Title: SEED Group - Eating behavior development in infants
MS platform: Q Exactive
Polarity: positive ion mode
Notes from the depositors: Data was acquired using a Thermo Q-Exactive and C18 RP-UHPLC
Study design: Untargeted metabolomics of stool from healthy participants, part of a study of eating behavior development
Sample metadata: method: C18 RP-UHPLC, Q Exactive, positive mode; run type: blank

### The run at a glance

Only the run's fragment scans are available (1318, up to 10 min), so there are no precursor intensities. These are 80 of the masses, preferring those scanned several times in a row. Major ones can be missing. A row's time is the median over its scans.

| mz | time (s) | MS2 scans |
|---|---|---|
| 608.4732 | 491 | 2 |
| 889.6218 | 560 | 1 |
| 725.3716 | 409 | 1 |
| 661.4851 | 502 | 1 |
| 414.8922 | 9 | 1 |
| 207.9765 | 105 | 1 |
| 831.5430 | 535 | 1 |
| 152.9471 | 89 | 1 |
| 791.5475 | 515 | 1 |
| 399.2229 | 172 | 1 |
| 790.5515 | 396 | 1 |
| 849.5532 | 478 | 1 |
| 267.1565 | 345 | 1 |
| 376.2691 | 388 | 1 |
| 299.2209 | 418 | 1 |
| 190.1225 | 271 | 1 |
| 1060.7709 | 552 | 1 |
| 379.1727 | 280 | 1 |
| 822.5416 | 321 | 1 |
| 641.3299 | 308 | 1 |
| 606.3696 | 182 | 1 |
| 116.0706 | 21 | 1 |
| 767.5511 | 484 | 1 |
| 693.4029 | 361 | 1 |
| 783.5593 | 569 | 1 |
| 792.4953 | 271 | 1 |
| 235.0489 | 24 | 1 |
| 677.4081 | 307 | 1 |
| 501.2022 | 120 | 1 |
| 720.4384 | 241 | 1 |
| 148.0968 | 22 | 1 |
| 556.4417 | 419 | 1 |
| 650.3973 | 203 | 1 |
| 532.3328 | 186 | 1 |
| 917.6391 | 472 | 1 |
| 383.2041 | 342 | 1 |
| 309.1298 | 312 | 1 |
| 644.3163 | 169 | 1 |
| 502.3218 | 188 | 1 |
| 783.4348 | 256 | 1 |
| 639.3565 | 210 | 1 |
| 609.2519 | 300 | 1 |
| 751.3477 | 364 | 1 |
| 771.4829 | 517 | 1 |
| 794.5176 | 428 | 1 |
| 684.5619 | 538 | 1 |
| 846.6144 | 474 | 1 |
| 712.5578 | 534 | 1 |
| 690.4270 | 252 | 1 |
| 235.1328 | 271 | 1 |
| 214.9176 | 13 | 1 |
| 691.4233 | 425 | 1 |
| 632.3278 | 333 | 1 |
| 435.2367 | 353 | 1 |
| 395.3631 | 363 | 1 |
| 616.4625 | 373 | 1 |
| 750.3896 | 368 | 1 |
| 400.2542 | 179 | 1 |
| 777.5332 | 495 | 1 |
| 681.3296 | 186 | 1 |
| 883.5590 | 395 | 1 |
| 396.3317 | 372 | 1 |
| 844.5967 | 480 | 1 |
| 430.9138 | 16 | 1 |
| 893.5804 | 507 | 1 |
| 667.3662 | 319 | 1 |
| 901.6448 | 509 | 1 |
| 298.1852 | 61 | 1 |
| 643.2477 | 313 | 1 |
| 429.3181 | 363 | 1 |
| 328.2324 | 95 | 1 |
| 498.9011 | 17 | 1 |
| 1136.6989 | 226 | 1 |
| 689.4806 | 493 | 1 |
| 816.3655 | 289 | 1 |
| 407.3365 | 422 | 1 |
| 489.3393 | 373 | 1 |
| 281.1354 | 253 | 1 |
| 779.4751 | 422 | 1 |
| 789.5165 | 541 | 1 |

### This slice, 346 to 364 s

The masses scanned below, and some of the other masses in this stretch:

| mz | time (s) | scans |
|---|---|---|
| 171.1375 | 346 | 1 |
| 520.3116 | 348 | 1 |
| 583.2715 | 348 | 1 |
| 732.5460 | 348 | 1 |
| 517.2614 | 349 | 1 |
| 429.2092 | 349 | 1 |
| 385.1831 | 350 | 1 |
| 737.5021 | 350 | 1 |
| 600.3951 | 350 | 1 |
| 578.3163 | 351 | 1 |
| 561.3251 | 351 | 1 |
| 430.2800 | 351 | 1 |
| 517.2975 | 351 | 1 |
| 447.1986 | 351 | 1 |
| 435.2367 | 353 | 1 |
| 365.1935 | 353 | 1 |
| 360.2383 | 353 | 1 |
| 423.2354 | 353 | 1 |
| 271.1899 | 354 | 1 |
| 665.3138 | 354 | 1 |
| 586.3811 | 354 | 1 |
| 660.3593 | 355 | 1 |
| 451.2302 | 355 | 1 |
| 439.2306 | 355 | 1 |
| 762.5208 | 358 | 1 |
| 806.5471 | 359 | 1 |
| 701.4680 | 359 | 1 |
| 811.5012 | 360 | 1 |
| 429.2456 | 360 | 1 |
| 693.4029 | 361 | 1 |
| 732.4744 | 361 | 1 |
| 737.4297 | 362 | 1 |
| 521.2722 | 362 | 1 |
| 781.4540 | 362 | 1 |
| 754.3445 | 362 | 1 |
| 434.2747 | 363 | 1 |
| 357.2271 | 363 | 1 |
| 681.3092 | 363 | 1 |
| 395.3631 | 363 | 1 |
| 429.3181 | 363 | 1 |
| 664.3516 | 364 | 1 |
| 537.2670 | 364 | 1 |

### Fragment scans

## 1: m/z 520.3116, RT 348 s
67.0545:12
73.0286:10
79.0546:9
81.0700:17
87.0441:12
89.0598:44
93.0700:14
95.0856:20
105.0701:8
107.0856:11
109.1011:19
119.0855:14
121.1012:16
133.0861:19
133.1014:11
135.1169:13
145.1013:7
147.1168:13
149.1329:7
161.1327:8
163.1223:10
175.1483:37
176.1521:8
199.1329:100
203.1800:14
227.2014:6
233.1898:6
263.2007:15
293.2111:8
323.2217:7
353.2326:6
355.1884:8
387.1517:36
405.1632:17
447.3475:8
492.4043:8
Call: C25H46NO10+; most likely C25H42O10 as [M+NH4]+. No structure assigned. A better scan would help confirm this.
Assigned peaks: m/z 353.2326 C20H33O5+; m/z 323.2217 C19H31O4+; m/z 293.2111 C18H29O3+; m/z 263.2007 C17H27O2+; m/z 233.1898 C16H25O+; m/z 227.2014 C14H27O2+; m/z 203.1800 C15H23+; m/z 199.1329 C11H19O3+; m/z 175.1483 C13H19+; m/z 161.1327 C12H17+; m/z 149.1329 C11H17+; m/z 147.1168 C11H15+; m/z 145.1013 C11H13+; m/z 135.1169 C10H15+; m/z 121.1012 C9H13+; m/z 119.0855 C9H11+; m/z 109.1011 C8H13+; m/z 107.0856 C8H11+; m/z 105.0701 C8H9+; m/z 95.0856 C7H11+; m/z 93.0700 C7H9+; m/z 89.0598 C4H9O2+; m/z 87.0441 C4H7O2+; m/z 81.0700 C6H9+; m/z 79.0546 C6H7+; m/z 73.0286 C3H5O2+; m/z 67.0545 C5H7+

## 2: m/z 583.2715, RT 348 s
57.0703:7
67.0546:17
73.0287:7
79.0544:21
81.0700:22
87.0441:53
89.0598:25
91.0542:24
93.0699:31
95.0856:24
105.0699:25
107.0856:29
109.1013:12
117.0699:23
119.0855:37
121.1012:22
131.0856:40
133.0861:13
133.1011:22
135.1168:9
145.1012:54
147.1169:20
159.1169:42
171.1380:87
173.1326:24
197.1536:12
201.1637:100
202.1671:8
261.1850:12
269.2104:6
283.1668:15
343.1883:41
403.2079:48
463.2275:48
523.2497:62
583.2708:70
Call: C27H44NaO12+; most likely C27H44O12 as [M+Na]+. No structure assigned. This ion alone may not settle the call.
Assigned peaks: m/z 583.2708 C27H44NaO12+ precursor; m/z 403.2079 C21H32NaO6+; m/z 343.1883 C19H28NaO4+; m/z 283.1668 C17H24NaO2+; m/z 269.2104 C16H29O3+; m/z 261.1850 C17H25O2+; m/z 201.1637 C15H21+; m/z 197.1536 C12H21O2+; m/z 173.1326 C13H17+; m/z 171.1380 C10H19O2+; m/z 159.1169 C12H15+; m/z 147.1169 C11H15+; m/z 145.1012 C11H13+; m/z 135.1168 C10H15+; m/z 131.0856 C10H11+; m/z 121.1012 C9H13+; m/z 119.0855 C9H11+; m/z 117.0699 C9H9+; m/z 109.1013 C8H13+; m/z 107.0856 C8H11+; m/z 105.0699 C8H9+; m/z 95.0856 C7H11+; m/z 93.0699 C7H9+; m/z 91.0542 C7H7+; m/z 89.0598 C4H9O2+; m/z 87.0441 C4H7O2+; m/z 81.0700 C6H9+; m/z 79.0544 C6H7+; m/z 73.0287 C3H5O2+; m/z 67.0546 C5H7+; m/z 57.0703 C4H9+

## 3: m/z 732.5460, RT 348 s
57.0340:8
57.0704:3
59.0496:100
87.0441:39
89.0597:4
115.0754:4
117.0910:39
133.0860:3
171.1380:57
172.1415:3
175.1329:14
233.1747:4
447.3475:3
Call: Likely PPG (12), CC(O)COC(C)COC(C)COC(C)COC(C)COC(C)COC(C)COC(C)COC(C)COC(C)COC(C)COC(C)CO (C36H74O13, [M+NH4]+).
Assigned peaks: m/z 175.1329 C9H19O3+; m/z 171.1380 C10H19O2+; m/z 117.0910 C6H13O2+; m/z 115.0754 C6H11O2+; m/z 89.0597 C4H9O2+ (piece *COC(C)CO); m/z 87.0441 C4H7O2+; m/z 59.0496 C3H7O+; m/z 57.0340 C3H5O+
Chance of each structure for C36H74O13 [M+NH4]+: PPG (12), CC(O)COC(C)COC(C)COC(C)COC(C)COC(C)COC(C)COC(C)COC(C)COC(C)COC(C)COC(C)CO 0.86; other 0.14

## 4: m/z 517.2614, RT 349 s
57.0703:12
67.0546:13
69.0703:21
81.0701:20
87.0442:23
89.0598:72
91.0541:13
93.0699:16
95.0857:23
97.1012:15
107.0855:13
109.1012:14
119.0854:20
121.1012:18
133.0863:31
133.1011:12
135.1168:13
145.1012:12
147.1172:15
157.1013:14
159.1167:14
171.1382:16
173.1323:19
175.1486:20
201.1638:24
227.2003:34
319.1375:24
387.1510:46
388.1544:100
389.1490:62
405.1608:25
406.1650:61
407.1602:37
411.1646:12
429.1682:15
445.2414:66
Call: By mass alone: 173.1323 C13H17+, 171.1382 C10H19O2+, 159.1167 C12H15+, 157.1013 C12H13+, 147.1172 C11H15+, 145.1012 C11H13+, 135.1168 C10H15+, 121.1012 C9H13+, 119.0854 C9H11+, 109.1012 C8H13+, 107.0855 C8H11+, 97.1012 C7H13+, 95.0857 C7H11+, 93.0699 C7H9+, 91.0541 C7H7+, 89.0598 C4H9O2+, 87.0442 C4H7O2+, 81.0701 C6H9+, 69.0703 C5H9+, 67.0546 C5H7+, 57.0703 C4H9+. Commonly read as 89.0598 (polyethylene glycol unit), though other structures fit. No formula scored well. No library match.

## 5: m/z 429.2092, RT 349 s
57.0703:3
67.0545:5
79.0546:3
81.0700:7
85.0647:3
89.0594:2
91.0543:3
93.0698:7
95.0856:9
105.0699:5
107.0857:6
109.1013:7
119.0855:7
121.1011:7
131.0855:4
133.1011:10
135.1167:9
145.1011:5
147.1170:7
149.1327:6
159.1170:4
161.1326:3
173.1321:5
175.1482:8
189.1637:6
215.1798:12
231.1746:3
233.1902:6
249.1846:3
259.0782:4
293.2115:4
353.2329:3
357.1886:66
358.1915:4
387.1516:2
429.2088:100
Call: Ranked ion formulas (unconfirmed): C25H33O4S+, score 0.78; C19H34NaO9+, score 0.15. Top candidate: [M+H]+ of C25H32O4S. If C25H33O4S+: assigned ions: 357.1886 C22H29O2S+, 293.2115 C18H29O3+, 259.0782 C15H15O2S+, 249.1846 C16H25O2+, 233.1902 C16H25O+, 231.1746 C16H23O+, 215.1798 C16H23+, 189.1637 C14H21+, 175.1482 C13H19+, 173.1321 C13H17+, 161.1326 C12H17+, 159.1170 C12H15+, 149.1327 C11H17+, 147.1170 C11H15+, 145.1011 C11H13+, 135.1167 C10H15+, 131.0855 C10H11+, 121.1011 C9H13+, 119.0855 C9H11+, 109.1013 C8H13+, 107.0857 C8H11+, 105.0699 C8H9+, 95.0856 C7H11+, 93.0698 C7H9+, 91.0543 C7H7+, 85.0647 C5H9O+, 81.0700 C6H9+, 79.0546 C6H7+, 67.0545 C5H7+, 57.0703 C4H9+. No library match.

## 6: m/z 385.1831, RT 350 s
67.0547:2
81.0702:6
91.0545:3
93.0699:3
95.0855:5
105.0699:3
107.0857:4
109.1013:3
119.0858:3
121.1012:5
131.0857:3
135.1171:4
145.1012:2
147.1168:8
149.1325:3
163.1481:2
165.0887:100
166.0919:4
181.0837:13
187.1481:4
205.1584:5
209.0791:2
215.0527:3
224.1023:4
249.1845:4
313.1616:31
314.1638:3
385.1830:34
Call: By mass alone: 147.1168 C11H15+, 121.1012 C9H13+, 81.0702 C6H9+. Ranked ion formulas (unconfirmed): C17H30NaO8+, score 0.22. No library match.

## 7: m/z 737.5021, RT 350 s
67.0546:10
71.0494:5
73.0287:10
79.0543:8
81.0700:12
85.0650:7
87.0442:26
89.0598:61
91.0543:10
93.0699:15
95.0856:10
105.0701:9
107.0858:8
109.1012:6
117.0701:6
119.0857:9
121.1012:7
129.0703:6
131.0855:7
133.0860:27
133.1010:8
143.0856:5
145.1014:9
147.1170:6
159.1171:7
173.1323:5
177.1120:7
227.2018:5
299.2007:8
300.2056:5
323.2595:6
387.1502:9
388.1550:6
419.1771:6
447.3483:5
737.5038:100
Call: Elutes with scan 3, and the two masses fit one molecule, C36H74O13, as [M+NH4]+ there and [M+Na]+ here. Likely PPG (12), CC(O)COC(C)COC(C)COC(C)COC(C)COC(C)COC(C)COC(C)COC(C)COC(C)COC(C)COC(C)CO (C36H74O13, [M+Na]+). This ion alone may not settle the call.
Assigned peaks: m/z 737.5038 C36H74NaO13+ precursor; m/z 419.1771 C15H31O13+; m/z 387.1502 C14H27O12+; m/z 299.2007 C20H27O2+; m/z 173.1323 C13H17+; m/z 159.1171 C12H15+; m/z 147.1170 C11H15+; m/z 145.1014 C11H13+; m/z 143.0856 C11H11+; m/z 131.0855 C10H11+; m/z 129.0703 C10H9+; m/z 121.1012 C9H13+; m/z 119.0857 C9H11+; m/z 117.0701 C9H9+; m/z 109.1012 C8H13+; m/z 107.0858 C8H11+; m/z 105.0701 C8H9+; m/z 95.0856 C7H11+; m/z 93.0699 C7H9+; m/z 91.0543 C7H7+; m/z 89.0598 C4H9O2+ (piece *COC(C)CO); m/z 87.0442 C4H7O2+; m/z 85.0650 C5H9O+; m/z 81.0700 C6H9+; m/z 79.0543 C6H7+; m/z 73.0287 C3H5O2+; m/z 71.0494 C4H7O+; m/z 67.0546 C5H7+

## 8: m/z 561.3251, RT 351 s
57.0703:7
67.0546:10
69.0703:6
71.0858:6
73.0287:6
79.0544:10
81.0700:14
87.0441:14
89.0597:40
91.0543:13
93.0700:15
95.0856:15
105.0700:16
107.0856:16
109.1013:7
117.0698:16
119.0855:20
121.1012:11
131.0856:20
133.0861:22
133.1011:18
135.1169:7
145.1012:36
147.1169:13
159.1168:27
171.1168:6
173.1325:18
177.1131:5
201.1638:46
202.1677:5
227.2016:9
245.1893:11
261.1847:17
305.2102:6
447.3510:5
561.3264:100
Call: Best ion formula, uncertain: C26H50NaO11+. This ion alone may not settle the call.
Assigned peaks: m/z 561.3264 C26H50NaO11+ precursor; m/z 305.2102 C19H29O3+; m/z 261.1847 C17H25O2+; m/z 245.1893 C17H25O+; m/z 201.1638 C15H21+; m/z 173.1325 C13H17+; m/z 171.1168 C13H15+; m/z 159.1168 C12H15+; m/z 147.1169 C11H15+; m/z 145.1012 C11H13+; m/z 135.1169 C10H15+; m/z 131.0856 C10H11+; m/z 121.1012 C9H13+; m/z 119.0855 C9H11+; m/z 117.0698 C9H9+; m/z 109.1013 C8H13+; m/z 107.0856 C8H11+; m/z 105.0700 C8H9+; m/z 95.0856 C7H11+; m/z 93.0700 C7H9+; m/z 91.0543 C7H7+; m/z 89.0597 C4H9O2+; m/z 87.0441 C4H7O2+; m/z 81.0700 C6H9+; m/z 79.0544 C6H7+; m/z 73.0287 C3H5O2+; m/z 71.0858 C5H11+; m/z 69.0703 C5H9+; m/z 67.0546 C5H7+; m/z 57.0703 C4H9+

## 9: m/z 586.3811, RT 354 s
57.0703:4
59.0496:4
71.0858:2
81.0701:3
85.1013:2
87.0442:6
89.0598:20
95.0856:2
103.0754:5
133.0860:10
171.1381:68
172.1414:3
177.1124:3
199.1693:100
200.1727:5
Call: Best ion formula, uncertain: C27H56NO12+. This spectrum alone may not be enough to confirm it.
Assigned peaks: m/z 199.1693 C12H23O2+; m/z 171.1381 C10H19O2+; m/z 103.0754 C5H11O2+; m/z 89.0598 C4H9O2+; m/z 87.0442 C4H7O2+

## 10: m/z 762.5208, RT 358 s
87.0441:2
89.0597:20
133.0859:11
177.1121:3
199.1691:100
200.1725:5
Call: Likely CCCCCCCCCC(=O)OCCOCCOCCOCCOCCOCCOCCOCCOCCOCCOCCOCCOCCO (C36H72O15, [M+NH4]+). Class: Fatty Acyls.
Assigned peaks: m/z 199.1691 C12H23O2+ (piece *CCOC(=O)CCCCCCCCC); m/z 89.0597 C4H9O2+ (piece *CCOCCO)
Chance of each structure for C36H72O15 [M+NH4]+: CCCCCCCCCC(=O)OCCOCCOCCOCCOCCOCCOCCOCCOCCOCCOCCOCCOCCO 0.73; other 0.27

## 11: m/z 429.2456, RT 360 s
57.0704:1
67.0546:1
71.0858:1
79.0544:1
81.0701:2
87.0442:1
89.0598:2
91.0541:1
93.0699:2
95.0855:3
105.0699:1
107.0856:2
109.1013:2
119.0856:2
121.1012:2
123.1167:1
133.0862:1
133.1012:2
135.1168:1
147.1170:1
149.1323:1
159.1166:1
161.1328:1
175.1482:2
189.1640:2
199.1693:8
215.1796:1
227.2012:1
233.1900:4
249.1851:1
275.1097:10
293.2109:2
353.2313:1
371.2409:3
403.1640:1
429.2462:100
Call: [M+Na]+ of C20H38O8; best candidate, uncertain: CCCCCCCCCC(=O)OCCOCCOCCOCCOCC(=O)O.
Assigned peaks: m/z 429.2462 C20H38NaO8+ precursor; m/z 371.2409 C18H36NaO6+ (C2H2O2 lost); m/z 353.2313 C20H33O5+; m/z 293.2109 C18H29O3+; m/z 275.1097 C10H20NaO7+; m/z 233.1900 C16H25O+; m/z 227.2012 C14H27O2+; m/z 215.1796 C16H23+; m/z 199.1693 C12H23O2+; m/z 189.1640 C14H21+; m/z 175.1482 C13H19+; m/z 161.1328 C12H17+; m/z 159.1166 C12H15+; m/z 149.1323 C11H17+; m/z 147.1170 C11H15+; m/z 135.1168 C10H15+; m/z 123.1167 C9H15+; m/z 121.1012 C9H13+; m/z 119.0856 C9H11+; m/z 109.1013 C8H13+; m/z 107.0856 C8H11+; m/z 105.0699 C8H9+; m/z 95.0855 C7H11+; m/z 93.0699 C7H9+; m/z 91.0541 C7H7+; m/z 89.0598 C4H9O2+; m/z 87.0442 C4H7O2+; m/z 81.0701 C6H9+; m/z 79.0544 C6H7+; m/z 71.0858 C5H11+; m/z 67.0546 C5H7+; m/z 57.0704 C4H9+
Chance of each structure for C20H38O8 [M+Na]+: CCCCCCCCCC(=O)OCCOCCOCCOCCOCC(=O)O 0.55; other 0.45

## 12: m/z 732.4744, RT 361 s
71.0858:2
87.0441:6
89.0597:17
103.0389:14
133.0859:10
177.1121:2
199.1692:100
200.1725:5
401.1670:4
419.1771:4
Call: [M+NH4]+ of C34H66O15; best candidate, uncertain: CCCCCCCCCC(=O)OCCOCCOCCOCCOCCOCCOCCOCCOCCOCCOCCOCC(=O)O. Class: Carboxylic acids and derivatives.
Assigned peaks: m/z 199.1692 C12H23O2+; m/z 103.0389 C4H7O3+; m/z 89.0597 C4H9O2+; m/z 87.0441 C4H7O2+
Chance of each structure for C34H66O15 [M+NH4]+: CCCCCCCCCC(=O)OCCOCCOCCOCCOCCOCCOCCOCCOCCOCCOCCOCC(=O)O 0.56; CCCCCCCCCC(=O)OCCOC(=O)COCCOCCOCCOCCOCCOCCOCCOCCOCCOCCO (in silico) 0.05; other 0.39

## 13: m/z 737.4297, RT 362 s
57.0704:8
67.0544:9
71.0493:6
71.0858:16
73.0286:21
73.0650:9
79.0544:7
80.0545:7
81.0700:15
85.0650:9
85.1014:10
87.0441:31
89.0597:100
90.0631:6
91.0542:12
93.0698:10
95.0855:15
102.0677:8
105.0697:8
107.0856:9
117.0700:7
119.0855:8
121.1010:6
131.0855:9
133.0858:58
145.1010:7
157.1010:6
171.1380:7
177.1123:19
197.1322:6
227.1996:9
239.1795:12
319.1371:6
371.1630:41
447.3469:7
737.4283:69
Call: Appears at about the same time as scan 12, and together they fit one molecule, C34H66O15, as [M+NH4]+ there and [M+Na]+ here. [M+Na]+ of C34H66O15; best candidate, uncertain: CCCCCCCCCC(=O)OCCOCCOCCOCCOCCOCCOCCOCCOCCOCCOCCOCC(=O)O. Class: Carboxylic acids and derivatives. This ion alone may not settle the call.
Assigned peaks: m/z 737.4283 C34H66NaO15+ precursor; m/z 319.1371 C12H24NaO8+; m/z 239.1795 C18H23+; m/z 227.1996 C14H27O2+; m/z 197.1322 C15H17+; m/z 171.1380 C10H19O2+; m/z 157.1010 C12H13+; m/z 145.1010 C11H13+; m/z 131.0855 C10H11+; m/z 121.1010 C9H13+; m/z 119.0855 C9H11+; m/z 117.0700 C9H9+; m/z 107.0856 C8H11+; m/z 105.0697 C8H9+; m/z 95.0855 C7H11+; m/z 93.0698 C7H9+; m/z 91.0542 C7H7+; m/z 89.0597 C4H9O2+; m/z 87.0441 C4H7O2+; m/z 85.1014 C6H13+; m/z 85.0650 C5H9O+; m/z 81.0700 C6H9+; m/z 79.0544 C6H7+; m/z 73.0650 C4H9O+; m/z 73.0286 C3H5O2+; m/z 71.0858 C5H11+; m/z 71.0493 C4H7O+; m/z 67.0544 C5H7+; m/z 57.0704 C4H9+

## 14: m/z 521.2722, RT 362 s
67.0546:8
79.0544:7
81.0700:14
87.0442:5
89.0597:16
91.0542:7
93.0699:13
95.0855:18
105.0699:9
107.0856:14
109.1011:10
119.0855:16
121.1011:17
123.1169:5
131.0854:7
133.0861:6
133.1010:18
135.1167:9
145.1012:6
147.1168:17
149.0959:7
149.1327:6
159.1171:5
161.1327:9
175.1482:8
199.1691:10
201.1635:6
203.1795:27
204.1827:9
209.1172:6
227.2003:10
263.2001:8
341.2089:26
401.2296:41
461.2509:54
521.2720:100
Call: Best ion formula, uncertain: C26H42NaO9+.
Assigned peaks: m/z 521.2720 C26H42NaO9+ precursor; m/z 461.2509 C24H38NaO7+ (C2H4O2 lost); m/z 401.2296 C22H34NaO5+; m/z 341.2089 C20H30NaO3+; m/z 263.2001 C17H27O2+; m/z 227.2003 C14H27O2+; m/z 209.1172 C12H17O3+; m/z 203.1795 C15H23+; m/z 201.1635 C15H21+; m/z 199.1691 C12H23O2+; m/z 175.1482 C13H19+; m/z 161.1327 C12H17+; m/z 159.1171 C12H15+; m/z 149.1327 C11H17+; m/z 149.0959 C10H13O+; m/z 147.1168 C11H15+; m/z 145.1012 C11H13+; m/z 135.1167 C10H15+; m/z 131.0854 C10H11+; m/z 123.1169 C9H15+; m/z 121.1011 C9H13+; m/z 119.0855 C9H11+; m/z 109.1011 C8H13+; m/z 107.0856 C8H11+; m/z 105.0699 C8H9+; m/z 95.0855 C7H11+; m/z 93.0699 C7H9+; m/z 91.0542 C7H7+; m/z 89.0597 C4H9O2+; m/z 87.0442 C4H7O2+; m/z 81.0700 C6H9+; m/z 79.0544 C6H7+; m/z 67.0546 C5H7+

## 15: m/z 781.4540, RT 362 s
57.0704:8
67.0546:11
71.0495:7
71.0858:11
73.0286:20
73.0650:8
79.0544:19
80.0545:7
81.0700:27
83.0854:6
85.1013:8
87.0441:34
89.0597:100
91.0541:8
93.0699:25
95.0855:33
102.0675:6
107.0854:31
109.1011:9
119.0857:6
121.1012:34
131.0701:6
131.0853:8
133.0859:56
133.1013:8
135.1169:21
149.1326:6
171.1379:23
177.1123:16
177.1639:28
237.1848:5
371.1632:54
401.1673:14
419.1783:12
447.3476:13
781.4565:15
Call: C36H70NaO16+; most likely C36H70O16 as [M+Na]+. No structure assigned. This ion alone may not settle the call.
Assigned peaks: m/z 781.4565 C36H70NaO16+ precursor; m/z 371.1632 C25H23O3+; m/z 237.1848 C15H25O2+; m/z 177.1639 C13H21+; m/z 171.1379 C10H19O2+; m/z 149.1326 C11H17+; m/z 135.1169 C10H15+; m/z 131.0853 C10H11+; m/z 131.0701 C6H11O3+; m/z 121.1012 C9H13+; m/z 119.0857 C9H11+; m/z 109.1011 C8H13+; m/z 107.0854 C8H11+; m/z 95.0855 C7H11+; m/z 93.0699 C7H9+; m/z 91.0541 C7H7+; m/z 89.0597 C4H9O2+; m/z 87.0441 C4H7O2+; m/z 85.1013 C6H13+; m/z 83.0854 C6H11+; m/z 81.0700 C6H9+; m/z 79.0544 C6H7+; m/z 73.0650 C4H9O+; m/z 73.0286 C3H5O2+; m/z 71.0858 C5H11+; m/z 71.0495 C4H7O+; m/z 67.0546 C5H7+; m/z 57.0704 C4H9+

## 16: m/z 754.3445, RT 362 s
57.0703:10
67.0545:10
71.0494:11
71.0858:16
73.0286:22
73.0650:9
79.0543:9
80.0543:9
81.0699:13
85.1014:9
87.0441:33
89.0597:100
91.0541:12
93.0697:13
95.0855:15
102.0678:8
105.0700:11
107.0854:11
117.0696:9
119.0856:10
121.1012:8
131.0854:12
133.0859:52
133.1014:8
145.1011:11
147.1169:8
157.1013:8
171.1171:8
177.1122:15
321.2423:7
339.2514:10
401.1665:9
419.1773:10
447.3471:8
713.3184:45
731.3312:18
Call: By mass alone: 171.1171 C13H15+, 157.1013 C12H13+, 147.1169 C11H15+, 145.1011 C11H13+, 131.0854 C10H11+, 121.1012 C9H13+, 119.0856 C9H11+, 117.0696 C9H9+, 107.0854 C8H11+, 105.0700 C8H9+, 95.0855 C7H11+, 93.0697 C7H9+, 91.0541 C7H7+, 89.0597 C4H9O2+, 87.0441 C4H7O2+, 85.1014 C6H13+, 81.0699 C6H9+, 79.0543 C6H7+, 73.0650 C4H9O+, 73.0286 C3H5O2+, 71.0858 C5H11+, 71.0494 C4H7O+, 67.0545 C5H7+, 57.0703 C4H9+. Commonly read as 89.0597 (polyethylene glycol unit), though other structures fit. Ranked ion formulas (unconfirmed): C40H52NO13+, score 0.12. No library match.

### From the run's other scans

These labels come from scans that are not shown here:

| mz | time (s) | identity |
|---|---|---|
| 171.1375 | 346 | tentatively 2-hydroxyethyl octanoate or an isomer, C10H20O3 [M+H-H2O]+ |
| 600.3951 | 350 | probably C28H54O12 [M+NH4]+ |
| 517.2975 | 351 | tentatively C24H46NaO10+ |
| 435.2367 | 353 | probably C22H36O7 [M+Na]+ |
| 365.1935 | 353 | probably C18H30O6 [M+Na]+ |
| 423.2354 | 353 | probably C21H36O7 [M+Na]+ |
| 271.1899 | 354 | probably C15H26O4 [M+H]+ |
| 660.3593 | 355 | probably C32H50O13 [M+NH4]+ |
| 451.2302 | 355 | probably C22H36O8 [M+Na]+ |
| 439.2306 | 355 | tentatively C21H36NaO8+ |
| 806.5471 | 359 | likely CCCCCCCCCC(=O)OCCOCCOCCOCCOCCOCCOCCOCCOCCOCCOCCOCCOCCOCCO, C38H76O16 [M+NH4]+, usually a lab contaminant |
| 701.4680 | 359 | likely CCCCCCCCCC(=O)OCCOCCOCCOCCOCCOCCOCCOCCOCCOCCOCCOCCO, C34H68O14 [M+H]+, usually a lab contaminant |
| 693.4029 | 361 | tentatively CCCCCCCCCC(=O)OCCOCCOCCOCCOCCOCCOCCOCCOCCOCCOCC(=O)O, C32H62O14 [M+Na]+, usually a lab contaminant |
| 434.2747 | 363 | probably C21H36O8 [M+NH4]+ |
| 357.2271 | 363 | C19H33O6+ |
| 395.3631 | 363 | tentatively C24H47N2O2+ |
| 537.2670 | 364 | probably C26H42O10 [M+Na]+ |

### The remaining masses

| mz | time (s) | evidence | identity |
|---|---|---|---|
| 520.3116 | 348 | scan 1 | probably C25H42O10 [M+NH4]+ |
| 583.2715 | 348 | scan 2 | probably C27H44O12 [M+Na]+ |
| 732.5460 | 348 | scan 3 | likely PPG (12), C36H74O13 [M+NH4]+, usually a lab contaminant |
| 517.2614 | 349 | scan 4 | unassigned |
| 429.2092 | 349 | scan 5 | unassigned |
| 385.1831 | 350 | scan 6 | unassigned |
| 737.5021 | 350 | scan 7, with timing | probably [M+Na]+ of the molecule that gives 732.5460 (likely PPG (12)), usually a lab contaminant |
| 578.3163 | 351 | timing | probably [M+NH4]+ of the molecule that gives 583.2715 (C27H44O12) |
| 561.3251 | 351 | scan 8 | tentatively C26H50NaO11+ |
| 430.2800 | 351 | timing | probably [M+NH4]+ of the molecule that gives 435.2367 (C22H36O7) |
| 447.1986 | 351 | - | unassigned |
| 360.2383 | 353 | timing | probably [M+NH4]+ of the molecule that gives 365.1935 (C18H30O6) |
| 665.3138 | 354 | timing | probably [M+Na]+ of the molecule that gives 660.3593 (C32H50O13) |
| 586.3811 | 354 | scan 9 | tentatively C27H56NO12+ |
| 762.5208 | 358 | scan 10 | likely CCCCCCCCCC(=O)OCCOCCOCCOCCOCCOCCOCCOCCOCCOCCOCCOCCOCCO, C36H72O15 [M+NH4]+, usually a lab contaminant |
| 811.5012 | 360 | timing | probably [M+Na]+ of the molecule that gives 806.5471 (C38H76O16), usually a lab contaminant |
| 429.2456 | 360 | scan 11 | tentatively CCCCCCCCCC(=O)OCCOCCOCCOCCOCC(=O)O, C20H38O8 [M+Na]+, usually a lab contaminant |
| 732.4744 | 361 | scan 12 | tentatively CCCCCCCCCC(=O)OCCOCCOCCOCCOCCOCCOCCOCCOCCOCCOCCOCC(=O)O, C34H66O15 [M+NH4]+, usually a lab contaminant |
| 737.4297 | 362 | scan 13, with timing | probably [M+Na]+ of the molecule that gives 732.4744 (C34H66O15), usually a lab contaminant |
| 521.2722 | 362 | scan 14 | tentatively C26H42NaO9+ |
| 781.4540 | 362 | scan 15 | probably C36H70O16 [M+Na]+ |
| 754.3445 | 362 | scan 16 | unassigned |
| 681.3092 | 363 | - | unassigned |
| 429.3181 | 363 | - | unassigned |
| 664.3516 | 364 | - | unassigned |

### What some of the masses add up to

- At 348 s, 2 masses probably come from one molecule, C27H44O12: 583.2715 [M+Na]+ and 578.3163 [M+NH4]+.
- At 348 s, 2 masses probably come from one molecule, likely PPG (12) (C36H74O13), usually a lab contaminant: 732.5460 [M+NH4]+ and 737.5021 [M+Na]+.
- At 353 s, 2 masses probably come from one molecule, C22H36O7: 435.2367 [M+Na]+ and 430.2800 [M+NH4]+.
- At 353 s, 2 masses probably come from one molecule, C18H30O6: 365.1935 [M+Na]+ and 360.2383 [M+NH4]+.
- At 355 s, 2 masses probably come from one molecule, C32H50O13: 660.3593 [M+NH4]+ and 665.3138 [M+Na]+.
- At 359 s, 2 masses probably come from one molecule, likely CCCCCCCCCC(=O)OCCOCCOCCOCCOCCOCCOCCOCCOCCOCCOCCOCCOCCOCCO (C38H76O16), usually a lab contaminant: 806.5471 [M+NH4]+ and 811.5012 [M+Na]+.
- At 361 s, 2 masses probably come from one molecule, tentatively CCCCCCCCCC(=O)OCCOCCOCCOCCOCCOCCOCCOCCOCCOCCOCCOCC(=O)O (C34H66O15), usually a lab contaminant: 732.4744 [M+NH4]+ and 737.4297 [M+Na]+.